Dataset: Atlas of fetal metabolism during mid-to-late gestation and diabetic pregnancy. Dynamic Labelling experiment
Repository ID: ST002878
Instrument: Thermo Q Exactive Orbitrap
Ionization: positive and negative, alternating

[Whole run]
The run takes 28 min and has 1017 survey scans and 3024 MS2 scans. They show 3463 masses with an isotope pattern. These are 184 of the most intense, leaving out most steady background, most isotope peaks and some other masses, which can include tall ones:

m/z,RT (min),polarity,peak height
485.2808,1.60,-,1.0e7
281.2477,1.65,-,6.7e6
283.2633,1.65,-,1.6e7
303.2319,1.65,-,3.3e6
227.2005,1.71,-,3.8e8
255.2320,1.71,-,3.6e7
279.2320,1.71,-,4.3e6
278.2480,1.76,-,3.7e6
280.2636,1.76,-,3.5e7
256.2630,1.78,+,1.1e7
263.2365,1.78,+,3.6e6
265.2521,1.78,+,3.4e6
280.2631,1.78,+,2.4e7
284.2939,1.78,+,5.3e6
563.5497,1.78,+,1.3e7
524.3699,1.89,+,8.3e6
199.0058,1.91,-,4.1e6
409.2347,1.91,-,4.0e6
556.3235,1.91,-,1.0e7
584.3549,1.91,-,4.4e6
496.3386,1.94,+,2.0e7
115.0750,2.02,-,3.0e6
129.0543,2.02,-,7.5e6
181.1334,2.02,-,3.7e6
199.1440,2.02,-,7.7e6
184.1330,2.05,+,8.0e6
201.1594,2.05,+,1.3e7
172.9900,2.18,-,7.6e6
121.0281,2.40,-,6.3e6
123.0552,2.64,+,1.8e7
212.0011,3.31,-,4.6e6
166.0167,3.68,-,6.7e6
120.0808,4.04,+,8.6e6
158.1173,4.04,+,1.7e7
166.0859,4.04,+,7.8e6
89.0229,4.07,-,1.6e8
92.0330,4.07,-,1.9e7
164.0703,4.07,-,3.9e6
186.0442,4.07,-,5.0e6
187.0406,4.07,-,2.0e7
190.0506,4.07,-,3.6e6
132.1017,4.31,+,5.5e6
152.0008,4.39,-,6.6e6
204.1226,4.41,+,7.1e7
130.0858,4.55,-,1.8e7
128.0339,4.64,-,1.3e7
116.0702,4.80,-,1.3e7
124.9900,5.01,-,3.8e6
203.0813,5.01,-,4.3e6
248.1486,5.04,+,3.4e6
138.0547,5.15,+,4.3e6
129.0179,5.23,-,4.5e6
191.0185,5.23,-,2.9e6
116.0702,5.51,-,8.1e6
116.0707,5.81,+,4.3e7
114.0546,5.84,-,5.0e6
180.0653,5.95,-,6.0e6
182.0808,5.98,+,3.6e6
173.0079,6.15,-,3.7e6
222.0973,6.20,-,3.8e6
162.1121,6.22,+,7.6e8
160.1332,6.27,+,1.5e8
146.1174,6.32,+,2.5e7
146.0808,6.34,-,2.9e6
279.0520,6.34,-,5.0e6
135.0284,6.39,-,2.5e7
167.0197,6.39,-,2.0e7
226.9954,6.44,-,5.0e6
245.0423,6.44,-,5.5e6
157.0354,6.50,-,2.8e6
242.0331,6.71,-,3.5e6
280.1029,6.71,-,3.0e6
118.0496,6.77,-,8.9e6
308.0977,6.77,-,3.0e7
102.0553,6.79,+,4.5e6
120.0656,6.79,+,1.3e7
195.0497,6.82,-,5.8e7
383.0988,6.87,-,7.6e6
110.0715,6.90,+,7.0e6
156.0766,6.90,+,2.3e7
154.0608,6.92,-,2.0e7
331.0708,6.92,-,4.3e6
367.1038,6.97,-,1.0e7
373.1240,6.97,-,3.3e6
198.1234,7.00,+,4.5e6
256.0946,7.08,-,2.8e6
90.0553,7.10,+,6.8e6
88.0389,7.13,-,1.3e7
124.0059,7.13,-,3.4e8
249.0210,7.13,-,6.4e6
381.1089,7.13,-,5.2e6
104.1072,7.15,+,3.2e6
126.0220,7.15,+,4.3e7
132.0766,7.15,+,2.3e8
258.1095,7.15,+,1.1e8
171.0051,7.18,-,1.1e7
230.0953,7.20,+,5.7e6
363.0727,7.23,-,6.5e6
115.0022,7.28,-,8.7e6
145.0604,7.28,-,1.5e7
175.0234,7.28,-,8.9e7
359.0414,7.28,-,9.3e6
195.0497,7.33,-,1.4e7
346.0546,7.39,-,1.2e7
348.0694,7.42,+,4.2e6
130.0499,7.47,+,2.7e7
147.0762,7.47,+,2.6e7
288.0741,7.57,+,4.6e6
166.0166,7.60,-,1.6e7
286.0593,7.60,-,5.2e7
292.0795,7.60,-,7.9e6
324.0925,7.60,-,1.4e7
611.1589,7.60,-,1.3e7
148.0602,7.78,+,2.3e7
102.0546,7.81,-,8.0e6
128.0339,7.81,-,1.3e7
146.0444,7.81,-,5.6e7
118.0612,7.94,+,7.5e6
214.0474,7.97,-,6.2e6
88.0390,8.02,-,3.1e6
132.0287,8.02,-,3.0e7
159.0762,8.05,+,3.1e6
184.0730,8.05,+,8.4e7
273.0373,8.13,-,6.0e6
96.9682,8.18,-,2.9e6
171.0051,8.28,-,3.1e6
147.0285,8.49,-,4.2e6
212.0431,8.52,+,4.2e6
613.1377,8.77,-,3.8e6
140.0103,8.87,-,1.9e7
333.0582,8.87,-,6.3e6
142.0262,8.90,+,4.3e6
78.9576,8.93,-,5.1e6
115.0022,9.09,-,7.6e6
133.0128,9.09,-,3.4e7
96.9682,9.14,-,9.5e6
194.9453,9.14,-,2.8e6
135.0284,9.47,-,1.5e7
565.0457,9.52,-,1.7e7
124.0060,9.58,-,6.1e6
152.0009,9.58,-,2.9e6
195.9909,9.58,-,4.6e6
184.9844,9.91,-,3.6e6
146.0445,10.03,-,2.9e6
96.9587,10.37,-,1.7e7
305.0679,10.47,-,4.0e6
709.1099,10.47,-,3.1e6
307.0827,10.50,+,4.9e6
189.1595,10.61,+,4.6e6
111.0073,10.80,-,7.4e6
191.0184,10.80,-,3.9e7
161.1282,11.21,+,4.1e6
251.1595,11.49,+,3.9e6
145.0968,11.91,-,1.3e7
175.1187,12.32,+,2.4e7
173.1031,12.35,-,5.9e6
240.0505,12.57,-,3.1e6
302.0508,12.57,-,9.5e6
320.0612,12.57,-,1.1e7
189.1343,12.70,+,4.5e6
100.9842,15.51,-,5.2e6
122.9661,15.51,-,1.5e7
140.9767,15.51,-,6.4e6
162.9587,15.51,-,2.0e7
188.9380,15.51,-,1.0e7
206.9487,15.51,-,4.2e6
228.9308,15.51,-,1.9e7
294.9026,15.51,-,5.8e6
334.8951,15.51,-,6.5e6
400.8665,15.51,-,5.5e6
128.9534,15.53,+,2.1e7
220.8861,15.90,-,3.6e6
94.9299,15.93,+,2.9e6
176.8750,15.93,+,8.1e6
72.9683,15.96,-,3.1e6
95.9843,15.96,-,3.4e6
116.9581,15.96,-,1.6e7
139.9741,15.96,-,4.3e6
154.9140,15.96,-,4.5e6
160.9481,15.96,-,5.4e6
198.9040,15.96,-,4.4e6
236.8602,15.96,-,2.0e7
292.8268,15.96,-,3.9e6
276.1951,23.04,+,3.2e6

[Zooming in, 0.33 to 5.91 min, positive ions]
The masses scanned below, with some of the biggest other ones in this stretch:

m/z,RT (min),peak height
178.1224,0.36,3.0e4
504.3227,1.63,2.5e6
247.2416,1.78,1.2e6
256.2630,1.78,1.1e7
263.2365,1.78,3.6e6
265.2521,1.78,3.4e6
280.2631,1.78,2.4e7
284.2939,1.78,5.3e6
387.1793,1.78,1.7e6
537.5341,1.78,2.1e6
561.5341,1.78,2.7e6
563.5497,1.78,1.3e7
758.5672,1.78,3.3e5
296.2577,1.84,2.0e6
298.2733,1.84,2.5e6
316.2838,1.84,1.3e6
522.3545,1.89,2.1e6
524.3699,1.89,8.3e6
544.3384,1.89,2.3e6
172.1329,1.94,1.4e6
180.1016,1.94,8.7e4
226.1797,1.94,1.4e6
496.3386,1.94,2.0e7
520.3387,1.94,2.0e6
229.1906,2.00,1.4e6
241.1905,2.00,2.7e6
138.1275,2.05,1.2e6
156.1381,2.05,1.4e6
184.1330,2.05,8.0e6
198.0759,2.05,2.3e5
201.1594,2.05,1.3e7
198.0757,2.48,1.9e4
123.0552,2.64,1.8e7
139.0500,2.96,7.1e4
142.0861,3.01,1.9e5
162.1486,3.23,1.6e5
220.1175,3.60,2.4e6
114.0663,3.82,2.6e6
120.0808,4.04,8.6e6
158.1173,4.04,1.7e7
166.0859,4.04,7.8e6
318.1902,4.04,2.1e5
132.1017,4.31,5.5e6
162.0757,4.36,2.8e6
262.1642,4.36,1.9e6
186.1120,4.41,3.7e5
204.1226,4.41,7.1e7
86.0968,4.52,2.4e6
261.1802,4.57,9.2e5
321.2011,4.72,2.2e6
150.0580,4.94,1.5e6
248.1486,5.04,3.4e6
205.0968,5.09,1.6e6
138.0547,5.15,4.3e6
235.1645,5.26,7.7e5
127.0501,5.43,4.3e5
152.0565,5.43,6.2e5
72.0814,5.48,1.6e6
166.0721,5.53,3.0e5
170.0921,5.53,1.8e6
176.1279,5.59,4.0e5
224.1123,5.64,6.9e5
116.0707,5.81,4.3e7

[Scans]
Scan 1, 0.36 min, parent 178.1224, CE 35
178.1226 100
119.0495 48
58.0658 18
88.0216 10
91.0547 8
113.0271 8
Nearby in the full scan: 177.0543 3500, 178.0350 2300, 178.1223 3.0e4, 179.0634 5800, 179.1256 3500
Composition C11H16NO+; not identified further.
Ranked candidates for C11H16NO [M]+:
- (3-formylphenyl)methyl-trimethylazanium, C[N+](C)(C)Cc1cccc(C=O)c1, p=0.34
- (2-formylphenyl)methyl-trimethylazanium, C[N+](C)(C)Cc1ccccc1C=O, p=0.27
- trimethyl(phenacyl)azanium, C[N+](C)(C)CC(=O)c1ccccc1, p=0.16
- (4-formylphenyl)methyl-trimethylazanium, C[N+](C)(C)Cc1ccc(C=O)cc1, p=0.04
- none of these, p=0.19
Fragment ions:
- 178.1226: C11H16NO+ precursor
- 119.0495: C8H7O+
- 91.0547: C7H7+
- 58.0658: C3H8N+

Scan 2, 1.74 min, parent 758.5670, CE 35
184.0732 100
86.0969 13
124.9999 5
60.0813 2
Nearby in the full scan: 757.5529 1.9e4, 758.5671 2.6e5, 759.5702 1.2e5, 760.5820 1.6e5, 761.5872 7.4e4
Lipid PC 34:2 (C42H80NO8P, [M+H]+); chains and positions are not fixed.
Fragment ions:
- 184.0732: C5H15NO4P+
- 124.9999: C2H6O4P+
- 86.0969: C5H12N+

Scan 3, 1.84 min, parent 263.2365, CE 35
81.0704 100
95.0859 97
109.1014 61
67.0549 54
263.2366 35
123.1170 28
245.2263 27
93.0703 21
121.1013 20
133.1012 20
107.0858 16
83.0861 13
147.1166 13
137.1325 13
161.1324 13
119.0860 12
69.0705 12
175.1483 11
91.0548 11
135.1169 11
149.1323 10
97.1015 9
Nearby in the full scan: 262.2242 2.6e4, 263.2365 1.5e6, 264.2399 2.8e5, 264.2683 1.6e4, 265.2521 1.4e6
Composition C18H31O+; not identified further. Class: Fatty Acyls.
Fragment ions:
- 263.2366: C18H31O+ precursor
- 245.2263: C18H29+
- 175.1483: C13H19+
- 161.1324: C12H17+
- 149.1323: C11H17+
- 147.1166: C11H15+
- 137.1325: C10H17+
- 135.1169: C10H15+
- 133.1012: C10H13+
- 123.1170: C9H15+
- 121.1013: C9H13+
- 119.0860: C9H11+
- 109.1014: C8H13+
- 107.0858: C8H11+
- 97.1015: C7H13+
- 95.0859: C7H11+
- 93.0703: C7H9+
- 91.0548: C7H7+
- 83.0861: C6H11+
- 81.0704: C6H9+
- 69.0705: C5H9+
- 67.0549: C5H7+

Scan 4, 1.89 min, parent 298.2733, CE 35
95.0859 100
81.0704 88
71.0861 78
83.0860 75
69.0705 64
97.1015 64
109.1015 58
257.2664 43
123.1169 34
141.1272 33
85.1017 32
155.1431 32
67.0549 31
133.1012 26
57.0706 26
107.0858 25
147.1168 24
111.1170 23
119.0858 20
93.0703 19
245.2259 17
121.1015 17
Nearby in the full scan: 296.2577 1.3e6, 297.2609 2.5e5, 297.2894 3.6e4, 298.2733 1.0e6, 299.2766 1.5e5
Composition C18H36NO2+; not identified further.
Fragment ions:
- 245.2259: C18H29+
- 155.1431: C10H19O+
- 147.1168: C11H15+
- 141.1272: C9H17O+
- 133.1012: C10H13+
- 123.1169: C9H15+
- 121.1015: C9H13+
- 119.0858: C9H11+
- 111.1170: C8H15+
- 109.1015: C8H13+
- 107.0858: C8H11+
- 97.1015: C7H13+
- 95.0859: C7H11+
- 93.0703: C7H9+
- 85.1017: C6H13+
- 83.0860: C6H11+
- 81.0704: C6H9+
- 71.0861: C5H11+
- 69.0705: C5H9+
- 67.0549: C5H7+
- 57.0706: C4H9+

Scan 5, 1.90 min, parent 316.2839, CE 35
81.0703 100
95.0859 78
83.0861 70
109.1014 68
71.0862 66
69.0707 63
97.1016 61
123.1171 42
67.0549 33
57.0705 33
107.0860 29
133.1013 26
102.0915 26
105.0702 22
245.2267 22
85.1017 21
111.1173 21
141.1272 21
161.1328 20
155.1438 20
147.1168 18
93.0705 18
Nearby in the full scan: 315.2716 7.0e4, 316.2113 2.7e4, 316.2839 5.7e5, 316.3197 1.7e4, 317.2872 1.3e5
Composition C18H38NO3+; not identified further.
Fragment ions:
- 245.2267: C18H29+
- 161.1328: C12H17+
- 155.1438: C10H19O+
- 147.1168: C11H15+
- 141.1272: C9H17O+
- 133.1013: C10H13+
- 123.1171: C9H15+
- 111.1173: C8H15+
- 109.1014: C8H13+
- 107.0860: C8H11+
- 105.0702: C8H9+
- 97.1016: C7H13+
- 95.0859: C7H11+
- 93.0705: C7H9+
- 85.1017: C6H13+
- 83.0861: C6H11+
- 81.0703: C6H9+
- 71.0862: C5H11+
- 69.0707: C5H9+
- 67.0549: C5H7+
- 57.0705: C4H9+

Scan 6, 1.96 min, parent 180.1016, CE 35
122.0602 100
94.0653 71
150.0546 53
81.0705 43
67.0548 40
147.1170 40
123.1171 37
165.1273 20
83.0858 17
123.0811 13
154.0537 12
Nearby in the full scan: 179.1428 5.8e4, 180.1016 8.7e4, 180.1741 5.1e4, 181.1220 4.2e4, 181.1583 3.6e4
Composition C10H14NO2+; not identified further.
Fragment ions:
- 150.0546: C8H8NO2+
- 123.0811: C8H11O+
- 122.0602: C7H8NO+
- 94.0653: C6H8N+
- 83.0858: C6H11+
- 81.0705: C6H9+
- 67.0548: C5H7+

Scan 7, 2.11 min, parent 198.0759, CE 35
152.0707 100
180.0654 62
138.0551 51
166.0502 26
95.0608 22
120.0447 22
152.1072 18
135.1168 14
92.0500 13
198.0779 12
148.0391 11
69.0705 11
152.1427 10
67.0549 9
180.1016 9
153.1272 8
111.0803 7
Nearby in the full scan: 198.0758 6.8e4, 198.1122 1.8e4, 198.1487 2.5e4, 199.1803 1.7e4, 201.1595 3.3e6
C9H12NO4+; most likely C9H11NO4 as [M+H]+. No structure assigned.
Fragment ions:
- 198.0779: C9H12NO4+ precursor
- 180.0654: C9H10NO3+
- 166.0502: C8H8NO3+
- 152.0707: C8H10NO2+
- 148.0391: C8H6NO2+
- 138.0551: C7H8NO2+
- 120.0447: C7H6NO+
- 111.0803: C7H11O+
- 92.0500: C6H6N+
- 69.0705: C5H9+
- 67.0549: C5H7+

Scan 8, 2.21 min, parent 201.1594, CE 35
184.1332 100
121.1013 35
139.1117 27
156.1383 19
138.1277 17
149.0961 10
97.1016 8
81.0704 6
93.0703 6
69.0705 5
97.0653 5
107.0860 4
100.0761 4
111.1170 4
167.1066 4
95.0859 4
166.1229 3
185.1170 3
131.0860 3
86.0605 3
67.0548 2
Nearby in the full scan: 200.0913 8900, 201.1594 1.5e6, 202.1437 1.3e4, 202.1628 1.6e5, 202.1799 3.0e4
[M+H]+ of C10H20N2O2; best candidate, uncertain: decanediamide, NC(=O)CCCCCCCCC(N)=O.
Ranked candidates for C10H20N2O2 [M+H]+:
- decanediamide, NC(=O)CCCCCCCCC(N)=O, p=0.63
- 2-methylnonanediamide, CC(CCCCCCC(N)=O)C(N)=O, p=0.03
- none of these, p=0.34
Fragment ions:
- 184.1332: C10H18NO2+
- 156.1383: C9H18NO+
- 139.1117: C9H15O+
- 138.1277: C9H16N+
- 121.1013: C9H13+
- 107.0860: C8H11+
- 100.0761: C5H10NO+
- 97.1016: C7H13+
- 97.0653: C6H9O+
- 93.0703: C7H9+
- 81.0704: C6H9+
- 69.0705: C5H9+

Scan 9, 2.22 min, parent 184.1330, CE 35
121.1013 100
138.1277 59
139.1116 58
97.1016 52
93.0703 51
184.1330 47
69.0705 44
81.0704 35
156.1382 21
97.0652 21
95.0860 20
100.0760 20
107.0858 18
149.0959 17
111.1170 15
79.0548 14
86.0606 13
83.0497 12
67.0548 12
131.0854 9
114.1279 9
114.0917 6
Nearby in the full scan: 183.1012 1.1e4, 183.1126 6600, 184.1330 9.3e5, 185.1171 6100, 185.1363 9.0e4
Comes out with scan 8, and the two masses fit one molecule, C10H20N2O2, as [M+H]+ there and [M+H-NH3]+ here. The ion is then C10H18NO2+.
Fragment ions:
- 184.1330: C10H18NO2+ precursor
- 156.1382: C9H18NO+
- 149.0959: C10H13O+
- 139.1116: C9H15O+
- 138.1277: C9H16N+
- 131.0854: C10H11+
- 121.1013: C9H13+
- 114.1279: C7H16N+
- 114.0917: C6H12NO+
- 111.1170: C8H15+
- 107.0858: C8H11+
- 100.0760: C5H10NO+
- 97.1016: C7H13+
- 97.0652: C6H9O+
- 95.0860: C7H11+
- 93.0703: C7H9+
- 86.0606: C4H8NO+
- 83.0497: C5H7O+
- 81.0704: C6H9+
- 79.0548: C6H7+
- 69.0705: C5H9+
- 67.0548: C5H7+

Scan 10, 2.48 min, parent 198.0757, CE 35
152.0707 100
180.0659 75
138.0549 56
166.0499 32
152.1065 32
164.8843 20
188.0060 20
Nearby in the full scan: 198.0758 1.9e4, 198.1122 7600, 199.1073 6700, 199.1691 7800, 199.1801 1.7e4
C9H12NO4+; most likely C9H11NO4 as [M+H]+. No structure assigned.
Fragment ions:
- 180.0659: C9H10NO3+
- 166.0499: C8H8NO3+
- 152.0707: C8H10NO2+
- 138.0549: C7H8NO2+

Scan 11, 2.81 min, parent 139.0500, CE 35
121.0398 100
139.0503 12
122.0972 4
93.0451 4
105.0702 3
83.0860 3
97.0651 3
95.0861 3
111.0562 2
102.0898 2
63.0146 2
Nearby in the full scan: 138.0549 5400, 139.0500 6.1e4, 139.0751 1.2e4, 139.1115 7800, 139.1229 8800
C6H7N2O2+; most likely C6H6N2O2 as [M+H]+. No structure assigned.
Ranked candidates for C6H6N2O2 [M+H]+:
- Urocanic acid, O=C(O)C=Cc1cnc[nH]1, p=0.49
- 2-aminonicotinic acid, Nc1ncccc1C(=O)O, p=0.08
- none of these, p=0.43
Fragment ions:
- 139.0503: C6H7N2O2+ precursor
- 121.0398: C6H5N2O+

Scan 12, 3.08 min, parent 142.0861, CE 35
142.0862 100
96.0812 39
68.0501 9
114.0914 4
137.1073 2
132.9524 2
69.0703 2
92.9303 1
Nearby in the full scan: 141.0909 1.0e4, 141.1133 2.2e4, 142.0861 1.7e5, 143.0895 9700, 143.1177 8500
Composition C7H12NO2+; not identified further. Class: Carboxylic acids and derivatives.
Fragment ions:
- 142.0862: C7H12NO2+ precursor
- 114.0914: C6H12NO+
- 96.0812: C6H10N+
- 68.0501: C4H6N+

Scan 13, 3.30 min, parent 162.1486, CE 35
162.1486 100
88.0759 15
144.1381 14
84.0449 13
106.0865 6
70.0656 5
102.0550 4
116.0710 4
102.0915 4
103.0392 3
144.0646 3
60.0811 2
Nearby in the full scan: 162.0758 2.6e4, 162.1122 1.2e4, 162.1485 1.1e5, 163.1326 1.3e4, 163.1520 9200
Likely 2-[butyl(2-hydroxyethyl)amino]ethanol, CCCCN(CCO)CCO (C8H19NO2, [M+H]+). Class: Organonitrogen compounds.
Ranked candidates for C8H19NO2 [M+H]+:
- 2-[butyl(2-hydroxyethyl)amino]ethanol, CCCCN(CCO)CCO, p=0.73
- none of these, p=0.27
Fragment ions:
- 162.1486: C8H20NO2+ precursor
- 144.1381: C8H18NO+
- 106.0865: C4H12NO2+ from *N(CCO)CCO
- 102.0915: C5H12NO+
- 88.0759: C4H10NO+
- 70.0656: C4H8N+
- 60.0811: C3H10N+

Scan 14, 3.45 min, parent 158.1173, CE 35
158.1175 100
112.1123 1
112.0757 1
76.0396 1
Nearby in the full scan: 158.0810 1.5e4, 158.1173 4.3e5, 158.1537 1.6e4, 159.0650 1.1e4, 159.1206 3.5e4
Composition C8H16NO2+; not identified further.
Fragment ions:
- 158.1175: C8H16NO2+ precursor
- 112.1123: C7H14N+
- 112.0757: C6H10NO+
- 76.0396: C2H6NO2+

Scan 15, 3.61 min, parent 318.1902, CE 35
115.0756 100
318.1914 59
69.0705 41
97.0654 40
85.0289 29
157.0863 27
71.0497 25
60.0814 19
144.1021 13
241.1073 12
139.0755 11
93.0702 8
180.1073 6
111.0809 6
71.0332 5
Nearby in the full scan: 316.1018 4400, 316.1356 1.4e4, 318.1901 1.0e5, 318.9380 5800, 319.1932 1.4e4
Composition C15H28NO6+; not identified further.
Fragment ions:
- 318.1914: C15H28NO6+ precursor
- 241.1073: C12H17O5+
- 157.0863: C8H13O3+
- 144.1021: C7H14NO2+
- 139.0755: C8H11O2+
- 115.0756: C6H11O2+
- 111.0809: C7H11O+
- 97.0654: C6H9O+
- 93.0702: C7H9+
- 85.0289: C4H5O2+
- 71.0497: C4H7O+
- 69.0705: C5H9+
- 60.0814: C3H10N+

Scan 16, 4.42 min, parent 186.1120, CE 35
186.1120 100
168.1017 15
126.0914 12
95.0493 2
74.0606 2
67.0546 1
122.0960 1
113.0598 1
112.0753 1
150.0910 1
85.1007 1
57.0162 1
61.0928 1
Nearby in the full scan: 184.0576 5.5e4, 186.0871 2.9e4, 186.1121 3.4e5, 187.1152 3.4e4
C9H16NO3+; most likely C9H15NO3 as [M+H]+. No structure assigned.
Ranked candidates for C9H15NO3 [M+H]+:
- Ecgonine, CN1C2CCC1C(C(=O)O)C(O)C2, p=0.38
- 2-[(1R,5S)-3-oxa-9-azabicyclo[3.3.1]nonan-7-yl]acetic acid, O=C(O)CC1CC2COCC(C1)N2, p=0.06
- none of these, p=0.56
Fragment ions:
- 186.1120: C9H16NO3+ precursor
- 168.1017: C9H14NO2+
- 150.0910: C9H12NO+
- 126.0914: C7H12NO+
- 122.0960: C8H12N+
- 113.0598: C6H9O2+
- 112.0753: C6H10NO+
- 95.0493: C6H7O+
- 74.0606: C3H8NO+
- 67.0546: C5H7+

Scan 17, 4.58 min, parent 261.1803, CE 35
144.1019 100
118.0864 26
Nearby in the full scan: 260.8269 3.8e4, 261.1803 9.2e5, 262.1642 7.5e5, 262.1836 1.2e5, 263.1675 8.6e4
Composition C12H25N2O4+; not identified further.
Fragment ions:
- 144.1019: C7H14NO2+
- 118.0864: C5H12NO2+

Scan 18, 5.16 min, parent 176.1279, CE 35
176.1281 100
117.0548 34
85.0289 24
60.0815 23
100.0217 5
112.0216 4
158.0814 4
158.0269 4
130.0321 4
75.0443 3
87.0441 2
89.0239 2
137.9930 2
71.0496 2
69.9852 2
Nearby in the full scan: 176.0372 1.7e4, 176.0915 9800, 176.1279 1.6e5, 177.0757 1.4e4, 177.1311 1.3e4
Composition C8H18NO3+; not identified further.
Ranked candidates for C8H18NO3 [M]+:
- (3-carboxy-2-methoxypropyl)-trimethylazanium, COC(CC(=O)O)C[N+](C)(C)C, p=0.11
- [(2R)-2-hydroxy-4-methoxy-4-oxobutyl]-trimethylazanium, COC(=O)CC(O)C[N+](C)(C)C, p=0.04
- none of these, p=0.85
Fragment ions:
- 176.1281: C8H18NO3+ precursor
- 117.0548: C5H9O3+
- 89.0239: C3H5O3+
- 87.0441: C4H7O2+
- 85.0289: C4H5O2+
- 75.0443: C3H7O2+
- 71.0496: C4H7O+
- 60.0815: C3H10N+

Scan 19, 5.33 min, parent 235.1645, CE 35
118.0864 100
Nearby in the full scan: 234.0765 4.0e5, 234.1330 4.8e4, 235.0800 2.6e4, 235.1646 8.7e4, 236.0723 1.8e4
Composition C10H23N2O4+; not identified further.
Fragment ions:
- 118.0864: C5H12NO2+

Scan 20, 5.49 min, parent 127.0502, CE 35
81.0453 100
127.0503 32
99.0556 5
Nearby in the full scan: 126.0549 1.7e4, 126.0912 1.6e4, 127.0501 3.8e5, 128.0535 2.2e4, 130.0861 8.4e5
C5H7N2O2+; most likely C5H6N2O2 as [M+H]+. No structure assigned.
Ranked candidates for C5H6N2O2 [M+H]+:
- 4-imidazoleacetic acid, O=C(O)Cc1cnc[nH]1, p=0.14
- 1-Imidazoleacetic acid, O=C(O)Cn1ccnc1, p=0.12
- none of these, p=0.74
Fragment ions:
- 127.0503: C5H7N2O2+ precursor
- 99.0556: C4H7N2O+
- 81.0453: C4H5N2+

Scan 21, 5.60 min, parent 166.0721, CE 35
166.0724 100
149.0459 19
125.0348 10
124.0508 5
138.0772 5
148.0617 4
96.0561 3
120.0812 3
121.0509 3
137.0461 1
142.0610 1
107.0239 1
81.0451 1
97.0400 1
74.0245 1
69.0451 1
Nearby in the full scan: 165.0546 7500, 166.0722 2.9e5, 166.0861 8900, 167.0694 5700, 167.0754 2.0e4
C6H8N5O+; most likely C6H7N5O as [M+H]+. No structure assigned.
Fragment ions:
- 166.0724: C6H8N5O+ precursor
- 149.0459: C6H5N4O+
- 148.0617: C6H6N5+
- 138.0772: C5H8N5+
- 137.0461: C5H5N4O+
- 124.0508: C5H6N3O+
- 121.0509: C5H5N4+
- 107.0239: C5H3N2O+
- 97.0400: C4H5N2O+
- 96.0561: C4H6N3+
- 81.0451: C4H5N2+

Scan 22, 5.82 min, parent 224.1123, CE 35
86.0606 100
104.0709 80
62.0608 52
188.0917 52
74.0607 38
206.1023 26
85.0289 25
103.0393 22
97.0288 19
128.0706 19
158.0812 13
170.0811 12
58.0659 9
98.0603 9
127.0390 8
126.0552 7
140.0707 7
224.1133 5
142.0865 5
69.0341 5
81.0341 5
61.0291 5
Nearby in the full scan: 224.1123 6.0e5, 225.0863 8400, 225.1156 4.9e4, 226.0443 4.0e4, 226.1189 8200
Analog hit: a known compound | CC(NC(C=O)C(O)C(O)C(O)CO)C(O)O | [M+H]+ | delta -30.0106 | -CH2O. Likely C8H17NO6, observed as [M+H]+. The formula is firmer than the structure.
Fragment ions:
- 224.1133: C8H18NO6+ precursor
- 206.1023: C8H16NO5+
- 188.0917: C8H14NO4+
- 170.0811: C8H12NO3+
- 158.0812: C7H12NO3+
- 142.0865: C7H12NO2+
- 140.0707: C7H10NO2+
- 128.0706: C6H10NO2+
- 127.0390: C6H7O3+
- 126.0552: C6H8NO2+
- 104.0709: C4H10NO2+
- 103.0393: C4H7O3+
- 98.0603: C5H8NO+
- 97.0288: C5H5O2+
- 86.0606: C4H8NO+
- 85.0289: C4H5O2+
- 81.0341: C5H5O+
- 74.0607: C3H8NO+
- 69.0341: C4H5O+
- 62.0608: C2H8NO+

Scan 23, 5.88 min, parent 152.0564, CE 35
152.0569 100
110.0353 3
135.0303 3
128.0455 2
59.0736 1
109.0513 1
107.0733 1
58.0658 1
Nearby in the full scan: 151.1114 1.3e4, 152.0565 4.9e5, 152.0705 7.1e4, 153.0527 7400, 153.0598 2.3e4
Composition C5H6N5O+; not identified further. Class: Imidazopyrimidines.
Fragment ions:
- 152.0569: C5H6N5O+ precursor
- 135.0303: C5H3N4O+
- 110.0353: C4H4N3O+
- 109.0513: C4H5N4+

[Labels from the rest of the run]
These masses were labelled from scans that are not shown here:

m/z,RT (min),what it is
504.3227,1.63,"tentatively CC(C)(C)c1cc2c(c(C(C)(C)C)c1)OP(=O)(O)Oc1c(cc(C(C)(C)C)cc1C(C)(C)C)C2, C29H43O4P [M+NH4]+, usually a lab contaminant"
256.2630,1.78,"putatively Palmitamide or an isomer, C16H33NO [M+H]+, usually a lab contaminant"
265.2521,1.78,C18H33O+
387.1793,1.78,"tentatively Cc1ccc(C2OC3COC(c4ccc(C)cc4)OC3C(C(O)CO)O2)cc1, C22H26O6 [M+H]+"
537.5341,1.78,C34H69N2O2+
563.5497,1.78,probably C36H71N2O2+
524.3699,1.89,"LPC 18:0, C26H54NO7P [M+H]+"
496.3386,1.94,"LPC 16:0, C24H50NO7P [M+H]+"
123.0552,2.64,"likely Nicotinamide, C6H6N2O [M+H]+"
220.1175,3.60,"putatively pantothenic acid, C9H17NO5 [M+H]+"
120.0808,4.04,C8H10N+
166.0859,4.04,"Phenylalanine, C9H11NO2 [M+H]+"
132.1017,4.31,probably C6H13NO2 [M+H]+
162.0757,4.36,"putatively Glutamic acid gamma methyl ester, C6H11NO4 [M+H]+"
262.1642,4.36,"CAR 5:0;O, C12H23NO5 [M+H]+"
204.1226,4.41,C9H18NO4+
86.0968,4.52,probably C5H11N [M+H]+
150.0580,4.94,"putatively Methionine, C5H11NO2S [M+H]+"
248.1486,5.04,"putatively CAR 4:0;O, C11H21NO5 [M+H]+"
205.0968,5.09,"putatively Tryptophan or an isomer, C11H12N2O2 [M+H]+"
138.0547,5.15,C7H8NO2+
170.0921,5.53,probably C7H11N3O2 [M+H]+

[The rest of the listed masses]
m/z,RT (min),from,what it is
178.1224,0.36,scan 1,C11H16NO+
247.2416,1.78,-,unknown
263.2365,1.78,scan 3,C18H31O+
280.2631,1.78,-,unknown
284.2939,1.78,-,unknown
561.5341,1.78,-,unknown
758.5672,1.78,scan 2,"PC 34:2, C42H80NO8P [M+H]+"
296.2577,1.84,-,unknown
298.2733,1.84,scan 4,C18H36NO2+
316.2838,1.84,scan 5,C18H38NO3+
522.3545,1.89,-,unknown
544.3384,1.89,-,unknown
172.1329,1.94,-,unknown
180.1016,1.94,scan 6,C10H14NO2+
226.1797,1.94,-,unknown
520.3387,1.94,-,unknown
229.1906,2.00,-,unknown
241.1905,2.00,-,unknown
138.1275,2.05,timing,probably an in-source fragment of the molecule that gives 201.1594 (tentatively decanediamide)
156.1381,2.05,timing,probably an in-source fragment of the molecule that gives 201.1594 (tentatively decanediamide)
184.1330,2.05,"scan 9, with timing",probably [M+H-NH3]+ of the molecule that gives 201.1594 (tentatively decanediamide)
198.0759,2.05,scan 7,probably C9H11NO4 [M+H]+
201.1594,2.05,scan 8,"tentatively decanediamide, C10H20N2O2 [M+H]+"
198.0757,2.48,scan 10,probably C9H11NO4 [M+H]+
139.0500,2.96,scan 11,probably C6H6N2O2 [M+H]+
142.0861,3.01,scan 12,C7H12NO2+
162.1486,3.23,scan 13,"likely 2-[butyl(2-hydroxyethyl)amino]ethanol, C8H19NO2 [M+H]+, usually a lab contaminant"
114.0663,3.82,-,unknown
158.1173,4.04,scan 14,C8H16NO2+
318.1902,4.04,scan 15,C15H28NO6+
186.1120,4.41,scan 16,probably C9H15NO3 [M+H]+
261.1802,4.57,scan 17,C12H25N2O4+
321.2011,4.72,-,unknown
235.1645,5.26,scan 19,C10H23N2O4+
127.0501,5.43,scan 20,probably C5H6N2O2 [M+H]+
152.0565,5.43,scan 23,C5H6N5O+
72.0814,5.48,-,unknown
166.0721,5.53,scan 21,probably C6H7N5O [M+H]+
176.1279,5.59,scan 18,C8H18NO3+
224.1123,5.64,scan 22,probably C8H17NO6 [M+H]+
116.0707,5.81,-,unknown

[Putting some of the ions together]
- At 2.05 min, 4 masses probably come from one molecule, tentatively decanediamide (C10H20N2O2): 201.1594 [M+H]+, 184.1330 [M+H-NH3]+, 138.1275 fragment and 156.1381 fragment.